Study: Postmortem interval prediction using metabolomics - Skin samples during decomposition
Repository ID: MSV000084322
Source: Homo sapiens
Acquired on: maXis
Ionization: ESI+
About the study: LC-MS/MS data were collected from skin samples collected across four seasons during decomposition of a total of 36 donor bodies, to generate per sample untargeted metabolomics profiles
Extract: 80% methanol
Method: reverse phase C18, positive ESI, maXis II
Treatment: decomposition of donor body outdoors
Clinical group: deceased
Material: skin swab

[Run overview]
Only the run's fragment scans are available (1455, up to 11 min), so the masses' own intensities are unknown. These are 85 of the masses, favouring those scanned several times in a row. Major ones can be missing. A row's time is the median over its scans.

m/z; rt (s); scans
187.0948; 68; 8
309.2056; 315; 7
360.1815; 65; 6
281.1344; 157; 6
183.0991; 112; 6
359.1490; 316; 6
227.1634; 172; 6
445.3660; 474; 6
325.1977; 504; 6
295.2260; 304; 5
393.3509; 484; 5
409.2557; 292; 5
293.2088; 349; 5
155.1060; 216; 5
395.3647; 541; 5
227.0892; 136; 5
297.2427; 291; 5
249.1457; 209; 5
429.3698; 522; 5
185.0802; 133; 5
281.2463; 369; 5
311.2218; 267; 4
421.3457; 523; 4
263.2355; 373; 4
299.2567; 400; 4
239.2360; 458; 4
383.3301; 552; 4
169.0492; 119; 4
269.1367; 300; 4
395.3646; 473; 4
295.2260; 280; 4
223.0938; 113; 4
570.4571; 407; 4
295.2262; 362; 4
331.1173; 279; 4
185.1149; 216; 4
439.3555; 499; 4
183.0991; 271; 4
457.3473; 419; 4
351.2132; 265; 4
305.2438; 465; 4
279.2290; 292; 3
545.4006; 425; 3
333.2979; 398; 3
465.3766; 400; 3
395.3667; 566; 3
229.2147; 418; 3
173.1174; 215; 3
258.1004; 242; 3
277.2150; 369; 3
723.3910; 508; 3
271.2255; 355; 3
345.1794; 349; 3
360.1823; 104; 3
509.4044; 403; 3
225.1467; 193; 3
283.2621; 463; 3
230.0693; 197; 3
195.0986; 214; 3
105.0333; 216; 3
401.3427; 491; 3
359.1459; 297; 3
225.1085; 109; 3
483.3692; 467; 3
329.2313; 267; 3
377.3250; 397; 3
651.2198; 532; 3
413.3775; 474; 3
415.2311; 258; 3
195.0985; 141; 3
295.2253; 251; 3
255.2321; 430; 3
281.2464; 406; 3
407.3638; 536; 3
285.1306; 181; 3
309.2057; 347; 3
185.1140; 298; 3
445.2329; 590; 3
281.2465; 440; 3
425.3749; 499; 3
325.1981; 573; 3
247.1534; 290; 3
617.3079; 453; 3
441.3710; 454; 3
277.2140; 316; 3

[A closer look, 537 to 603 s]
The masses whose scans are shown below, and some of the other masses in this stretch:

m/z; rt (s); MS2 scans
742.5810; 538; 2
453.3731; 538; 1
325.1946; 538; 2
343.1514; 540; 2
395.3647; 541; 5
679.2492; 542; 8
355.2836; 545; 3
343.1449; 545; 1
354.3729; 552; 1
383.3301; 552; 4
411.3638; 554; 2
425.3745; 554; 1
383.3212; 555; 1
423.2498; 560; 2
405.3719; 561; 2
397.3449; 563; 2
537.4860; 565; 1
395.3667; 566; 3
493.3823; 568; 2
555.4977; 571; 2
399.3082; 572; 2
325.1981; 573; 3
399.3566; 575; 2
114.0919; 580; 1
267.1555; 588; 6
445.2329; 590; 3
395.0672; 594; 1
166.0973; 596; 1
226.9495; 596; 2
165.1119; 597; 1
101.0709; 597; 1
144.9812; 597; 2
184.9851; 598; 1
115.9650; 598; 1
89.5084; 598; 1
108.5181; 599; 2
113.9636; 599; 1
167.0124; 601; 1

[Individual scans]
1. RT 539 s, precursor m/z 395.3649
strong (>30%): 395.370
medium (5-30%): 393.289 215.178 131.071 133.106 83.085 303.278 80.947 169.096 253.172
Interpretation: Ion formula probably C29H47+. The call may need more than this one scan.

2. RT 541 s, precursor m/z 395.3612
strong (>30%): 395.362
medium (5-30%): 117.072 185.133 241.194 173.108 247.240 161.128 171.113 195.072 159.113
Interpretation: Candidate ion formulas, none certain: C24H47N2O2+ 0.22. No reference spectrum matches.

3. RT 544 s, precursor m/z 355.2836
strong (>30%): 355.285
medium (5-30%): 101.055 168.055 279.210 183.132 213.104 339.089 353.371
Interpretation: Ion formula probably C21H39O4+. This scan alone may not settle the call.

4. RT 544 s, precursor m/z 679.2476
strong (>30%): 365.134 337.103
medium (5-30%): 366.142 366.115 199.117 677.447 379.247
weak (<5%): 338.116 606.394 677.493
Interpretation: No confident formula. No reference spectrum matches.

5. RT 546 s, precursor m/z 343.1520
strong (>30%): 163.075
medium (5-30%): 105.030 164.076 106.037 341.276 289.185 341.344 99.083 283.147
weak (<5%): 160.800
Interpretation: Composition C20H23O5+; not identified further. This scan alone may not settle the call.

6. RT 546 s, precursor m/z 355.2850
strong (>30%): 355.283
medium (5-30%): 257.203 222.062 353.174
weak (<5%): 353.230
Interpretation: Ion formula probably C21H39O4+. This scan alone may not settle the call.

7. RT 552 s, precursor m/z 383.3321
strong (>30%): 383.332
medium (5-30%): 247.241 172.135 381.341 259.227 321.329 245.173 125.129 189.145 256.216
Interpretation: Low-mass fragments fit 172.135 C9H18NO2+. No confident formula. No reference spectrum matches.

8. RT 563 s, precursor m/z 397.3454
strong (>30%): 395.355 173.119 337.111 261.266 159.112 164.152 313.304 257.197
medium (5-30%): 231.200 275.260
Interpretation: Ion formula probably C28H45O+. This scan alone may not settle the call. Much of the strong signal is not assigned to this ion.

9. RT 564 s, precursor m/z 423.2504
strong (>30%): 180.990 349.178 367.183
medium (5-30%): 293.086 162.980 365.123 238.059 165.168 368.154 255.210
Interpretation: Ion formula probably C20H40O7P+.

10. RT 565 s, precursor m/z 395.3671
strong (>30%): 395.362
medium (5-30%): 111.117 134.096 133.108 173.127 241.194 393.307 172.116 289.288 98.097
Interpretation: Low-mass fragments fit 111.117 C8H15+, 98.097 C6H12N+. No confident formula. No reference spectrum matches.

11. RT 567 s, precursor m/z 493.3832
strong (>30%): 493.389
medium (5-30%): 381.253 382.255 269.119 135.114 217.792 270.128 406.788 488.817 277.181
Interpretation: Ion formula probably C28H54NaO5+. This scan alone may not settle the call.

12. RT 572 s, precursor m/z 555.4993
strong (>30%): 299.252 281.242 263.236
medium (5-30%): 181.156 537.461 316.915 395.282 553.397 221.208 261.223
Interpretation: Ion formula probably C34H67O5+. This scan alone may not settle the call. Much of the strong signal is not assigned to this ion.

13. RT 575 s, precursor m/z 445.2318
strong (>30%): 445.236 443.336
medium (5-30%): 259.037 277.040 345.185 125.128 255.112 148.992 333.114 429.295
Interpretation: Ion formula probably C20H39NaO7P+. This scan alone may not settle the call.

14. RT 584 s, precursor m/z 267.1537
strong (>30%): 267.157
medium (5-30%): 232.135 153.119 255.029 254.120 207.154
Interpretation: Ion formula probably C13H24NaO4+. This scan alone may not settle the call.

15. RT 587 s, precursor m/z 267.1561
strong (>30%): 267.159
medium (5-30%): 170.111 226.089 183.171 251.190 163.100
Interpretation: Ion formula probably C15H23O4+. This scan alone may not settle the call.

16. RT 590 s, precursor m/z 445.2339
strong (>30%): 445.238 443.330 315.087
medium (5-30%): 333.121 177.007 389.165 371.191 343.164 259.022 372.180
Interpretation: Ion formula probably C20H39NaO7P+. This scan alone may not settle the call.

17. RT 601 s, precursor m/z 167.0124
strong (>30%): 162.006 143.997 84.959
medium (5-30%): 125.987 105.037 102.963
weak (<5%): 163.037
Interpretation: Likely calcium adduct ion: CaC5H7N2O2+.

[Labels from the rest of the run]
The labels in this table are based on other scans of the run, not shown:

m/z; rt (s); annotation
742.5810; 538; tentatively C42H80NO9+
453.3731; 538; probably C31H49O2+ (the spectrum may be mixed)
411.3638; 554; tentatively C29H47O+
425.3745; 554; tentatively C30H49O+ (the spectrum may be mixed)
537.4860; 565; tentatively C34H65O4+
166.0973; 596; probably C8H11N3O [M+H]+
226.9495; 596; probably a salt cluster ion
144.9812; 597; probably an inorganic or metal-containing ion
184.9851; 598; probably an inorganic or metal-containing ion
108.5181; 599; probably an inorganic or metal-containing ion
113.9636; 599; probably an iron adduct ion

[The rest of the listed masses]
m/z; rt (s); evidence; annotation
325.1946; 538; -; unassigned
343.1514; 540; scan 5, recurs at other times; probably C20H23O5+ (perhaps background, or a peak's tail)
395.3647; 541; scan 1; tentatively C29H47+
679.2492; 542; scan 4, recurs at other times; unassigned (perhaps background, or a peak's tail)
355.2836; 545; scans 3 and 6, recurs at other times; tentatively C21H39O4+ (perhaps background, or a peak's tail)
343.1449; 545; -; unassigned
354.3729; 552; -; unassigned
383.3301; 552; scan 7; unassigned
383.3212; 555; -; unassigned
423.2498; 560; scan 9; tentatively C20H40O7P+
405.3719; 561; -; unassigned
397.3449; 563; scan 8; tentatively C28H45O+ (the spectrum may be mixed)
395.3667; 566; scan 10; unassigned
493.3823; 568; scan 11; tentatively C28H54NaO5+
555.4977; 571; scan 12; tentatively C34H67O5+ (the spectrum may be mixed)
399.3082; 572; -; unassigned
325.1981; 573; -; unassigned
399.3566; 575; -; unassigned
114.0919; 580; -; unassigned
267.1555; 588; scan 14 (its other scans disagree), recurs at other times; tentatively C13H24NaO4+ (perhaps background, or a peak's tail)
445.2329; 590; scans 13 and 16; tentatively C20H39NaO7P+
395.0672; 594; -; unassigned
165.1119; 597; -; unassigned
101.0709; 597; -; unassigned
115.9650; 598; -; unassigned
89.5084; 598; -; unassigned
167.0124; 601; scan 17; probably a calcium adduct ion